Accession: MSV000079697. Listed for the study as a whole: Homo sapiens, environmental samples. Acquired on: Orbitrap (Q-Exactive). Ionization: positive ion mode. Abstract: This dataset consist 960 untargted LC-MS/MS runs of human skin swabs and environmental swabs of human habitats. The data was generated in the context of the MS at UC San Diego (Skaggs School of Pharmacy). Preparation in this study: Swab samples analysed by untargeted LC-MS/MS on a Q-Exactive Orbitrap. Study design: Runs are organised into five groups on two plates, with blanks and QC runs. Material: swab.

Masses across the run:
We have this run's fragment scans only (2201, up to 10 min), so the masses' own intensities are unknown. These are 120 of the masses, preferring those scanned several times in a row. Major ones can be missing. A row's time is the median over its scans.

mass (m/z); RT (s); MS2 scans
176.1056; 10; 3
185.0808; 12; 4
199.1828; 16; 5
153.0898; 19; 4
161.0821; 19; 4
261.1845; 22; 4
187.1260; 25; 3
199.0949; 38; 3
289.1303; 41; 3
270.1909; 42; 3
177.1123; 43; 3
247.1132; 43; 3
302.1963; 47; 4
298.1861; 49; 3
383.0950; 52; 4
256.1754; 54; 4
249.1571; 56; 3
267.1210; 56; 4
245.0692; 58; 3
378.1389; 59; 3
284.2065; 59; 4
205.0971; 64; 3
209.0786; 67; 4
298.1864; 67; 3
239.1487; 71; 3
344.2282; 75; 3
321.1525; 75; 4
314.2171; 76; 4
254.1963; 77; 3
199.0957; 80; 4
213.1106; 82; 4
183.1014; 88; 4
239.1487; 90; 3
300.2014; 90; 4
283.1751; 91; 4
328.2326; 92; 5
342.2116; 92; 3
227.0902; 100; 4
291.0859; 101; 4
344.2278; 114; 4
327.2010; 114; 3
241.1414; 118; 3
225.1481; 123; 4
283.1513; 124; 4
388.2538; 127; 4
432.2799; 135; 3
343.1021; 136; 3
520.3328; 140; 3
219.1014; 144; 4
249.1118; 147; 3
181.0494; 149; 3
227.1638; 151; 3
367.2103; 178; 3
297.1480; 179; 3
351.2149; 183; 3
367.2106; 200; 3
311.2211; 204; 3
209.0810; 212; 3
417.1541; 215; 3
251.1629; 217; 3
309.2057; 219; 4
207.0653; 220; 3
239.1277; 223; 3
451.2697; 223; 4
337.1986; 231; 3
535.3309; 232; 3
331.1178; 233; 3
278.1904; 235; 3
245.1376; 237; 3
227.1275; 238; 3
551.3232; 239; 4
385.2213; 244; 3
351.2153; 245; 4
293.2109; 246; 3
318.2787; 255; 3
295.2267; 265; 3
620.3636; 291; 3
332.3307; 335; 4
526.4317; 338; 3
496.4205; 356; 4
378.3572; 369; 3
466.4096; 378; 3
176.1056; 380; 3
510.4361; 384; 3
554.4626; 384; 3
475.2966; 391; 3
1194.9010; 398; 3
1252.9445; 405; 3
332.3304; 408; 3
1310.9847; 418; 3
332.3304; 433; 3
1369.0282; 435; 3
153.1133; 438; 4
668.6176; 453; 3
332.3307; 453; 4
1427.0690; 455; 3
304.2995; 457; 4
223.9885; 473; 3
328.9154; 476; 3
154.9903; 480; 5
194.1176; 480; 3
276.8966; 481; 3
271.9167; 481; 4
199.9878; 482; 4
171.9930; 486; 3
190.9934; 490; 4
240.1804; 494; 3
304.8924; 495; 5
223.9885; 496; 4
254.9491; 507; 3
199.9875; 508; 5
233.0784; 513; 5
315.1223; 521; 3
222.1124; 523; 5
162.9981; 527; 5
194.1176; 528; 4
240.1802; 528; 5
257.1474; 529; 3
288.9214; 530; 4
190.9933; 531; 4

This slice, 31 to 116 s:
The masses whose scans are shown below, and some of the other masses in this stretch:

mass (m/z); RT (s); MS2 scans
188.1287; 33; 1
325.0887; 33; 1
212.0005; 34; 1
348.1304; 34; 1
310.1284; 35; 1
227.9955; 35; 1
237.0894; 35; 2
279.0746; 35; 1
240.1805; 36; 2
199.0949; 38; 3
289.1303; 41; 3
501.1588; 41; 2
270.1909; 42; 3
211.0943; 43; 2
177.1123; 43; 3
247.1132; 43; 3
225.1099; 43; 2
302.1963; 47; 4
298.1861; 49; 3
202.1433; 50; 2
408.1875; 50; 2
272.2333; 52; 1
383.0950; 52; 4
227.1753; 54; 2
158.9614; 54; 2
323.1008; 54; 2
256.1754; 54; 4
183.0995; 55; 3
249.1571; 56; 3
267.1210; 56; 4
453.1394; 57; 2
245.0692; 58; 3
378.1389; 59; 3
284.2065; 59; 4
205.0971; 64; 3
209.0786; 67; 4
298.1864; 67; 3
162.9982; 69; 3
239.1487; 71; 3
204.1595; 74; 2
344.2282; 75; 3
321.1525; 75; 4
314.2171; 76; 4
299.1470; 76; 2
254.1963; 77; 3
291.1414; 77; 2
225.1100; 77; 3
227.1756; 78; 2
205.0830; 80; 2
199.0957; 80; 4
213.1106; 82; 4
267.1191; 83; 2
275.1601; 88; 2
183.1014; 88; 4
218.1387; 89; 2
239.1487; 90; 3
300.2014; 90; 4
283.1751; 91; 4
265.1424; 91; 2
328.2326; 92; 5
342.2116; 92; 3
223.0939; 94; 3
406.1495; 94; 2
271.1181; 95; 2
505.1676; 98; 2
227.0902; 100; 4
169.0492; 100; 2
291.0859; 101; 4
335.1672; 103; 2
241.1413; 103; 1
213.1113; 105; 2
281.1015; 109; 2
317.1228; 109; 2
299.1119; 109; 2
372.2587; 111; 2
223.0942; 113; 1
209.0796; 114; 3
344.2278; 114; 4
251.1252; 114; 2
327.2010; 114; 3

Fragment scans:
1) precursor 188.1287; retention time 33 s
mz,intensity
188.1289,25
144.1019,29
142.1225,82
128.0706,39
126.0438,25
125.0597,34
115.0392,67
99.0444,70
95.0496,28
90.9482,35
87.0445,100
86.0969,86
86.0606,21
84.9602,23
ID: Likely formula C9H17NO3 ([M+H]+, ion C9H18NO3+). (p = 0.81).
Peak assignments:
188.1289 precursor
144.1019 C7H14NO2+ loss of C2H4O
142.1225 C8H16NO+ loss of CH2O2
128.0706 C6H10NO2+ loss of C3H8O
125.0597 C7H9O2+
115.0392 C5H7O3+ loss of C4H11N
99.0444 C5H7O2+ loss of C4H11NO
95.0496 C6H7O+
87.0445 C4H7O2+
86.0969 C5H12N+
86.0606 C4H8NO+

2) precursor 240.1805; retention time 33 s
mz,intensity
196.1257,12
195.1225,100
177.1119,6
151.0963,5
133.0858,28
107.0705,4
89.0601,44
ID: Likely 3,6,9,12-Tetraoxatetradecan-1-ol, CCOCCOCCOCCOCCO (C10H22O5, [M+NH4]+). (p = 0.73). Likely class: Organooxygen compounds.
Peak assignments:
195.1225 C8H19O5+ loss of C2H7N
177.1119 C8H17O4+
151.0963 C6H15O4+ from *OCCOCCOCCO
107.0705 C4H11O3+ from *OCCOCCO
89.0601 C4H9O2+
Structure candidates for C10H22O5 [M+NH4]+, most likely first:
3,6,9,12-Tetraoxatetradecan-1-ol, CCOCCOCCOCCOCCO, p=0.73
none of these, p=0.27

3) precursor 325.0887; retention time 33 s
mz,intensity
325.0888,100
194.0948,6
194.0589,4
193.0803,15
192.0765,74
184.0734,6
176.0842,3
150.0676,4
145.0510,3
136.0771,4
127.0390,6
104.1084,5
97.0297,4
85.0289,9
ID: Tentative composition C13H18NaO8+. (p = 0.85).
Peak assignments:
325.0888 precursor
127.0390 C6H7O3+
85.0289 C4H5O2+

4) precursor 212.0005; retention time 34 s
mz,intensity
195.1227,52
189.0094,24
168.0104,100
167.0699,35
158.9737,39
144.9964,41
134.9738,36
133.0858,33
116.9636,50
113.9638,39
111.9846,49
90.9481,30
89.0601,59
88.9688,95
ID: Probably not a sample metabolite as such: iron adduct ion, FeC7H10NO3+. (p = 0.93)

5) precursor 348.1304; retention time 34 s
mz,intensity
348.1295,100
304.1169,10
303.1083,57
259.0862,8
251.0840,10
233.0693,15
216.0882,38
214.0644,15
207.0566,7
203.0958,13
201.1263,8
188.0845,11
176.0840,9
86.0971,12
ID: Likely Kinetin Riboside, OCC1OC(n2cnc3c(NCc4ccco4)ncnc32)C(O)C1O (C15H17N5O5, [M+H]+). (p = 0.83).
Peak assignments:
348.1295 precursor
304.1169 C14H16N4O4+•
303.1083 C14H15N4O4+ loss of CH3NO
259.0862 C15H9N5+•
216.0882 C10H10N5O+ from *n1cnc2c(NCc3ccco3)ncnc21
207.0566 C13H7N2O+
201.1263 C12H15N3+•
176.0840 C11H12O2+•
86.0971 C5H12N+
Structure candidates for C15H17N5O5 [M+H]+, most likely first:
Kinetin Riboside, OCC1OC(n2cnc3c(NCc4ccco4)ncnc32)C(O)C1O, p=0.83
none of these, p=0.17

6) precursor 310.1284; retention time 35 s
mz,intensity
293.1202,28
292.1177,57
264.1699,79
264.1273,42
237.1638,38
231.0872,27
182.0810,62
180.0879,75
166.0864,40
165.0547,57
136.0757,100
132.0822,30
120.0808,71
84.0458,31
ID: The ion is C15H20NO6+. This scan alone may not settle the call.

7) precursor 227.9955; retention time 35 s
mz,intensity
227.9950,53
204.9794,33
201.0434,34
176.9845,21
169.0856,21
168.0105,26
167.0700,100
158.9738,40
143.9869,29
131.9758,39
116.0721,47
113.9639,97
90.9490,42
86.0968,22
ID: Likely metal adduct ion. (p = 0.62)

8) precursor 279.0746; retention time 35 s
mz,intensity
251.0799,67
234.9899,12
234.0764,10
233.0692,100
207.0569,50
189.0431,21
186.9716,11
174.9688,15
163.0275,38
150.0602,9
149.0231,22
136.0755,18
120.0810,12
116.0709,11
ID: Neutral losses: CO to 251.0799, CH2O2 to 233.0692. By mass alone: 120.0810 C8H10N+, 116.0709 C5H10NO2+.

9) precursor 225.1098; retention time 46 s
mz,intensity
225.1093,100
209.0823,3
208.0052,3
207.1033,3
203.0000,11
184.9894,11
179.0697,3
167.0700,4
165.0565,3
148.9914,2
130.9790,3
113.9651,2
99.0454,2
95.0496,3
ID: Tentative composition C10H18NaO4+. This scan alone may not settle the call.

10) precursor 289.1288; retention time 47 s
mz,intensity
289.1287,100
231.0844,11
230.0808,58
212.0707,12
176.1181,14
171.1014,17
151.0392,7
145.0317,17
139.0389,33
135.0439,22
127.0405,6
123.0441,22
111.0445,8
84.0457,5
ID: Likely formula C14H16N4O3 ([M+H]+, ion C14H17N4O3+). (p = 0.75).
Peak assignments:
289.1287 precursor
230.0808 C13H12NO3+ loss of CH5N3
212.0707 C13H10NO2+ loss of CH7N3O
176.1181 C10H14N3+
151.0392 C8H7O3+
139.0389 C7H7O3+
135.0439 C8H7O2+
123.0441 C7H7O2+
111.0445 C6H7O2+

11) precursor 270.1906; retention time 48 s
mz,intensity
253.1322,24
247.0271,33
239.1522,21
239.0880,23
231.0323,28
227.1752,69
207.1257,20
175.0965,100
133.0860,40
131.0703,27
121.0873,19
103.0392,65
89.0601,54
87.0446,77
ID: Tentative composition C11H28NO6+. (p = 0.59).
Peak assignments:
175.0965 C8H15O4+
131.0703 C6H11O3+
103.0392 C4H7O3+
89.0601 C4H9O2+
87.0446 C4H7O2+

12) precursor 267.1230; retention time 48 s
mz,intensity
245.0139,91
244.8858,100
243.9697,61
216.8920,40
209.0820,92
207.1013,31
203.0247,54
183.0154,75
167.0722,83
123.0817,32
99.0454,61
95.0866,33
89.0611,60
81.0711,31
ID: Neutral losses: C2H4O2 to 207.1013.

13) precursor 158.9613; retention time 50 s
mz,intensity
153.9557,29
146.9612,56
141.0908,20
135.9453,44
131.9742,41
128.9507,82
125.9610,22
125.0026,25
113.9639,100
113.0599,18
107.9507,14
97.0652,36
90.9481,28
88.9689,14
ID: Likely salt cluster ion. (p = 0.80)

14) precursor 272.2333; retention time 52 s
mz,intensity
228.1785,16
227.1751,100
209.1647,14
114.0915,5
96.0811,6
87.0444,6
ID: Ranked ion formulas (unconfirmed): C14H30N3O2+ 0.47. Neutral losses: C2H7N to 227.1751. By mass alone: 96.0811 C6H10N+, 87.0444 C4H7O2+.

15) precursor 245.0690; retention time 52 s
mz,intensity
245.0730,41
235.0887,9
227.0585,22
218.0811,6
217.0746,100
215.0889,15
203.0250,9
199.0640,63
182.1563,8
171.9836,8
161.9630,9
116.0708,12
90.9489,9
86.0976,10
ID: Likely metal adduct ion. This scan alone may not settle the call. (p = 0.83)

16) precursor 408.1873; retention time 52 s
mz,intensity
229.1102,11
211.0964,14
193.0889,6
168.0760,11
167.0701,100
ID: [M+NH4]+ of C17H26O10; a weak lead is COc1cc(CC(O)CO)cc(OC)c1OC1OC(CO)C(O)C(O)C1O or something close to it. (p = 0.53).
Peak assignments:
229.1102 C14H15NO2+•
211.0964 C11H15O4+
167.0701 C9H11O3+

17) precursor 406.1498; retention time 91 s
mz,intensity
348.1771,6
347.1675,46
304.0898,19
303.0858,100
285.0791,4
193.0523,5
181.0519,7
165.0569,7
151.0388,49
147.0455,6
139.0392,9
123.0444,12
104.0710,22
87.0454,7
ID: Likely formula C20H23NO8 ([M+H]+, ion C20H24NO8+). (p = 0.75).
Peak assignments:
303.0858 C16H15O6+
151.0388 C8H7O3+
139.0392 C7H7O3+
123.0444 C7H7O2+
104.0710 C4H10NO2+
Structure candidates for C20H23NO8 [M+H]+, most likely first:
O=C(O)CCCNCc1c(O)cc(O)c2c1OC(c1ccc(O)c(O)c1)C(O)C2 (in silico), p=0.14
none of these, p=0.86

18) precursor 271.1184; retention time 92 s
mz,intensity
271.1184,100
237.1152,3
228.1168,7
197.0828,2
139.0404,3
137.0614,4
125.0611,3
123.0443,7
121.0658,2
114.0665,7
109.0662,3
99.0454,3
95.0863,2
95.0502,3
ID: Tentative composition C13H19O6+. May be an in-source fragment.

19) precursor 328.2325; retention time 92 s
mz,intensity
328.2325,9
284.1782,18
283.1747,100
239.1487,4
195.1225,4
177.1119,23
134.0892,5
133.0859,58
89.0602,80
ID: [M+NH4]+ of C14H30O7; best candidate, uncertain: CCOCCOCCOCCOCCOCCOCCO. (p = 0.62). Likely class: Organooxygen compounds.
Peak assignments:
328.2325 precursor
283.1747 C12H27O7+ loss of C2H7N
239.1487 C10H23O6+ loss of C4H11NO
195.1225 C8H19O5+
177.1119 C8H17O4+
89.0602 C4H9O2+
Structure candidates for C14H30O7 [M+NH4]+, most likely first:
CCOCCOCCOCCOCCOCCOCCO, p=0.62
none of these, p=0.38

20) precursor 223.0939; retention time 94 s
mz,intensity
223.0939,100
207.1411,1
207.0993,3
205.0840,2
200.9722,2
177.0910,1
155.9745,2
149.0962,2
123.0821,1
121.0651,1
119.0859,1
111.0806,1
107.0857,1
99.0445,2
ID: Likely formula C10H16O4 ([M+Na]+, ion C10H16NaO4+).

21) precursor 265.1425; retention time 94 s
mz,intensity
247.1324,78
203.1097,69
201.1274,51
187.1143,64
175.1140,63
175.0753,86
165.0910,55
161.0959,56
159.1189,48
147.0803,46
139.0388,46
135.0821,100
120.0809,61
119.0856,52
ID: Neutral losses: H2O to 247.1324, CH2O2 + H2O to 201.1274, C6H10O4 to 119.0856. By mass alone: 120.0809 C8H10N+, 119.0856 C9H11+. Often a marker: 120.0809 (phenylalanine immonium); isomers are possible.

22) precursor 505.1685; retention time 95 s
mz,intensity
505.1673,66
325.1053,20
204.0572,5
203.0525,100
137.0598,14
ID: [M+Na]+ of C23H30O11; a weak lead is Hovetrichoside A, COc1cc(C(CO)C(OC2OC(CO)C(O)C(O)C2O)c2ccc(O)c(OC)c2)ccc1O or something close to it. (p = 0.61). Likely class: Stilbenes.
Peak assignments:
505.1673 precursor
325.1053 C17H18NaO5+
203.0525 C6H12NaO6+
137.0598 C8H9O2+

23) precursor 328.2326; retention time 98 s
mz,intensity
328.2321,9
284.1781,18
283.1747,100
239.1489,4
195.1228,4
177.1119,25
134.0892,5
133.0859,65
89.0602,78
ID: [M+NH4]+ of C14H30O7; best candidate, uncertain: CCOCCOCCOCCOCCOCCOCCO. (p = 0.62). Likely class: Organooxygen compounds.
Peak assignments:
328.2321 precursor
283.1747 C12H27O7+ loss of C2H7N
239.1489 C10H23O6+ loss of C4H11NO
195.1228 C8H19O5+
177.1119 C8H17O4+
89.0602 C4H9O2+
Structure candidates for C14H30O7 [M+NH4]+, most likely first:
CCOCCOCCOCCOCCOCCOCCO, p=0.62
none of these, p=0.38

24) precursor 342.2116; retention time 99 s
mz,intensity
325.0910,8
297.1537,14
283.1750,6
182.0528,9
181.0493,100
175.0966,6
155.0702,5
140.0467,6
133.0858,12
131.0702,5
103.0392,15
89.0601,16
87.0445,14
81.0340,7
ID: Tentative composition C14H32NO8+. (p = 0.67).
Peak assignments:
297.1537 C12H25O8+ loss of C2H7N
283.1750 C12H27O7+ loss of C2H5NO
181.0493 C9H9O4+
175.0966 C8H15O4+
155.0702 C8H11O3+
131.0702 C6H11O3+
103.0392 C4H7O3+
89.0601 C4H9O2+
87.0445 C4H7O2+
81.0340 C5H5O+

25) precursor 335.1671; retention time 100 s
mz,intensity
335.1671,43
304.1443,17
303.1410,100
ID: Tentative composition C13H28NaO8+. This ion alone may not settle the call. (p = 0.74).
Peak assignments:
335.1671 precursor
303.1410 C12H24NaO7+ loss of CH4O

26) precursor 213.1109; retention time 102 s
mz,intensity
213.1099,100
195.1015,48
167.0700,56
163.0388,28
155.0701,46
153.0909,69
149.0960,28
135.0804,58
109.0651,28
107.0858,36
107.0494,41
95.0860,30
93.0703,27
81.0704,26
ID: Ranked ion formulas (unconfirmed): C11H17O4+ 0.86. If C11H17O4+: assigned product ions: 195.1015 C11H15O3+, 167.0700 C9H11O3+, 155.0701 C8H11O3+, 153.0909 C9H13O2+, 149.0960 C10H13O+, 135.0804 C9H11O+, 109.0651 C7H9O+, 107.0858 C8H11+, 107.0494 C7H7O+, 95.0860 C7H11+, 93.0703 C7H9+, 81.0704 C6H9+. Neutral losses: H2O to 195.1015, C2H6O to 167.0700, C2H4O2 to 153.0909, CH2O2 + H2O to 149.0960.

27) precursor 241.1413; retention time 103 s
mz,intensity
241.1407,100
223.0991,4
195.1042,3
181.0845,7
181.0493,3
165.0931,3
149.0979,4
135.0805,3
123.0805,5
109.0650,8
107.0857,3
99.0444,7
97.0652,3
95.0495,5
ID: Tentative composition C11H22NaO4+. This scan alone may not settle the call. (p = 0.80).
Peak assignments:
241.1407 precursor
181.0845 C8H14NaO3+ loss of C3H8O
135.0805 C9H11O+
123.0805 C8H11O+
109.0650 C7H9O+
107.0857 C8H11+
99.0444 C5H7O2+
97.0652 C6H9O+
95.0495 C6H7O+

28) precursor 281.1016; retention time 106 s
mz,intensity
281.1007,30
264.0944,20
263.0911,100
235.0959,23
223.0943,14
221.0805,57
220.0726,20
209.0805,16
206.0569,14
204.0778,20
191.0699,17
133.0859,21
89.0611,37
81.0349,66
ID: Likely formula C14H16O6 ([M+H]+, ion C14H17O6+). (p = 0.85).
Peak assignments:
281.1007 precursor
263.0911 C14H15O5+ loss of H2O
235.0959 C13H15O4+ loss of CH2O2
221.0805 C12H13O4+ loss of C2H4O2
220.0726 C12H12O4+•
209.0805 C11H13O4+ loss of C3H4O2
206.0569 C11H10O4+•
204.0778 C12H12O3+•
191.0699 C11H11O3+ loss of C3H6O3

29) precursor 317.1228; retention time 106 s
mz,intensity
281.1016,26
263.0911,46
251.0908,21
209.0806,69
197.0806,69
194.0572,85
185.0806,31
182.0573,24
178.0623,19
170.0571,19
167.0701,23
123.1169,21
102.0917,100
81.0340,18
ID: Likely formula C14H20O8 ([M+H]+, ion C14H21O8+). (p = 0.95).
Peak assignments:
281.1016 C14H17O6+ loss of 2 H2O
263.0911 C14H15O5+ loss of 3 H2O
251.0908 C13H15O5+
209.0806 C11H13O4+
197.0806 C10H13O4+
194.0572 C10H10O4+•
185.0806 C9H13O4+
182.0573 C9H10O4+•
178.0623 C10H10O3+•
170.0571 C8H10O4+•
167.0701 C9H11O3+
123.1169 C9H15+
81.0340 C5H5O+

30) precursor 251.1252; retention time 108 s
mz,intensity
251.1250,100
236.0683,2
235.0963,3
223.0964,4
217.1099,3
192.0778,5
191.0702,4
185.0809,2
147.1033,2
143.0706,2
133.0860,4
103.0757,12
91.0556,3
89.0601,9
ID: Tentative composition C12H20NaO4+.

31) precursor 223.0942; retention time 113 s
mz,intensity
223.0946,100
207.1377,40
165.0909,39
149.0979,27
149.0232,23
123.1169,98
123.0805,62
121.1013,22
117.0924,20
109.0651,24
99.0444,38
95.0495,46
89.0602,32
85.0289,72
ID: Likely formula C10H16O4 ([M+Na]+, ion C10H16NaO4+). This scan alone may not settle the call. (p = 0.84).
Peak assignments:
223.0946 precursor
165.0909 C10H13O2+
123.0805 C8H11O+
121.1013 C9H13+
109.0651 C7H9O+
99.0444 C5H7O2+
95.0495 C6H7O+
89.0602 C4H9O2+
85.0289 C4H5O2+

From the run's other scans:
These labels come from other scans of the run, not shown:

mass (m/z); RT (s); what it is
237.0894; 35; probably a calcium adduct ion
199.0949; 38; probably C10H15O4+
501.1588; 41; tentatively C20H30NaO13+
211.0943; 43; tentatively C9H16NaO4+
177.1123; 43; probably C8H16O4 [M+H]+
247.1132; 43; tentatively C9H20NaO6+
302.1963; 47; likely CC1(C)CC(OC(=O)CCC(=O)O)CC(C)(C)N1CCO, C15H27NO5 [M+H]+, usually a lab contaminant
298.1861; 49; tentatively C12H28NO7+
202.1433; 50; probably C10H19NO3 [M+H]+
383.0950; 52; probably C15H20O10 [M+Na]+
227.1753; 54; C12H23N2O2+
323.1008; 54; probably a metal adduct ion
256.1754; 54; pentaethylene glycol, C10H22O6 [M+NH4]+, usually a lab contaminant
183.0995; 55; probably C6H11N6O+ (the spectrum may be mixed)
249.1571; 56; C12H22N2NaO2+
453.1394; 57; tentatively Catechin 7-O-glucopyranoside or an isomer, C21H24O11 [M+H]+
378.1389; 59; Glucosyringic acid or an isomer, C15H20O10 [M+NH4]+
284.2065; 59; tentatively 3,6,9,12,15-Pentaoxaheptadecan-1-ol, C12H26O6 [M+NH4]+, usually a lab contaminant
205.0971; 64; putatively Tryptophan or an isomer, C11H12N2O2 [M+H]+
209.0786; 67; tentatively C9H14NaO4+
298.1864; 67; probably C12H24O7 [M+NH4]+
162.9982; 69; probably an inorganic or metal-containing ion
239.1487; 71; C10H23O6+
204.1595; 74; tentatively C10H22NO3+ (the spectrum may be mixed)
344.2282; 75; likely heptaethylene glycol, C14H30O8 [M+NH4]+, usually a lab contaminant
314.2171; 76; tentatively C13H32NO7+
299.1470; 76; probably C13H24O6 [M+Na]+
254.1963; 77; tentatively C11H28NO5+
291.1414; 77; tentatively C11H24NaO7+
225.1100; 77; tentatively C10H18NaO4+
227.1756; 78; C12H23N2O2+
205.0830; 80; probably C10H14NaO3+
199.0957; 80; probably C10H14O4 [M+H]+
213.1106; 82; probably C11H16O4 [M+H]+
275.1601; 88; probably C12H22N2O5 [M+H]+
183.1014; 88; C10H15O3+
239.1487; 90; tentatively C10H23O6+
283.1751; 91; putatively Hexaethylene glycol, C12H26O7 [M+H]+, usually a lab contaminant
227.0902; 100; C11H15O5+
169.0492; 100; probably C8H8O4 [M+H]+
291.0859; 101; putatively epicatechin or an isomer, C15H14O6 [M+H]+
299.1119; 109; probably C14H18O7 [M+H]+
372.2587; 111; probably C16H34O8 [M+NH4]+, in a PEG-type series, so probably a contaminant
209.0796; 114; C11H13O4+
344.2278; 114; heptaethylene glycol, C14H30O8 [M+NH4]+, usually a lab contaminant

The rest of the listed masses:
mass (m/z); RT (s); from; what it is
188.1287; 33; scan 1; probably C9H17NO3 [M+H]+
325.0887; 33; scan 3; tentatively C13H18NaO8+
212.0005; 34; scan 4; probably an iron adduct ion
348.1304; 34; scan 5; likely Kinetin Riboside, C15H17N5O5 [M+H]+
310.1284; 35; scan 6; probably C15H20NO6+
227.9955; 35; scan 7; probably a metal adduct ion
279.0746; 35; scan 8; not assigned
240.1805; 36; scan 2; likely 3,6,9,12-Tetraoxatetradecan-1-ol, C10H22O5 [M+NH4]+, usually a lab contaminant
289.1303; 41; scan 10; probably C14H16N4O3 [M+H]+
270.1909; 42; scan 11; tentatively C11H28NO6+
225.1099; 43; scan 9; tentatively C10H18NaO4+
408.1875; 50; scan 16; tentatively COc1cc(CC(O)CO)cc(OC)c1OC1OC(CO)C(O)C(O)C1O or an isomer, C17H26O10 [M+NH4]+
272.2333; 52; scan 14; not assigned
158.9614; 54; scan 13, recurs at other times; probably a salt cluster ion (perhaps background, or a peak's tail)
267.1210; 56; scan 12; not assigned
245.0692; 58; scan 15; probably a metal adduct ion
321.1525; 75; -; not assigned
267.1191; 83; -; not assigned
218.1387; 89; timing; probably [M+NH4]+ of the molecule that gives 223.0939 (C10H16O4)
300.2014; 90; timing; probably [M+NH4]+ of the molecule that gives 283.1751 (putatively Hexaethylene glycol), usually a lab contaminant
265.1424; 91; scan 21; not assigned
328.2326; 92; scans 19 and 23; tentatively CCOCCOCCOCCOCCOCCOCCO, C14H30O7 [M+NH4]+, usually a lab contaminant
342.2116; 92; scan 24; tentatively C14H32NO8+
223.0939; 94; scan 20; probably C10H16O4 [M+Na]+
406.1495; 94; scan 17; probably C20H23NO8 [M+H]+
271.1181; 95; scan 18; tentatively C13H19O6+
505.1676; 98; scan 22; tentatively Hovetrichoside A or an isomer, C23H30O11 [M+Na]+
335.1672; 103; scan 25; tentatively C13H28NaO8+
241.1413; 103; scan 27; tentatively C11H22NaO4+
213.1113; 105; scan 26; not assigned
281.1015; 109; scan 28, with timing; probably [M+H-2H2O]+ of the molecule that gives 317.1228 (C14H20O8)
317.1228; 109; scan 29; probably C14H20O8 [M+H]+
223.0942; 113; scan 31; probably C10H16O4 [M+Na]+
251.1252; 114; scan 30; tentatively C12H20NaO4+
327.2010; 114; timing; probably [M+H]+ of the molecule that gives 344.2278 (heptaethylene glycol), usually a lab contaminant

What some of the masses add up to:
- At 91 s, 2 masses probably come from one molecule, putatively Hexaethylene glycol (C12H26O7), usually a lab contaminant: 283.1751 [M+H]+ and 300.2014 [M+NH4]+.
- At 94 s, 2 masses probably come from one molecule, C10H16O4: 223.0939 [M+Na]+ and 218.1387 [M+NH4]+.
- At 109 s, 2 masses probably come from one molecule, C14H20O8: 317.1228 [M+H]+ and 281.1015 [M+H-2H2O]+.
- At 114 s, 2 masses probably come from one molecule, heptaethylene glycol (C14H30O8), usually a lab contaminant: 344.2278 [M+NH4]+ and 327.2010 [M+H]+.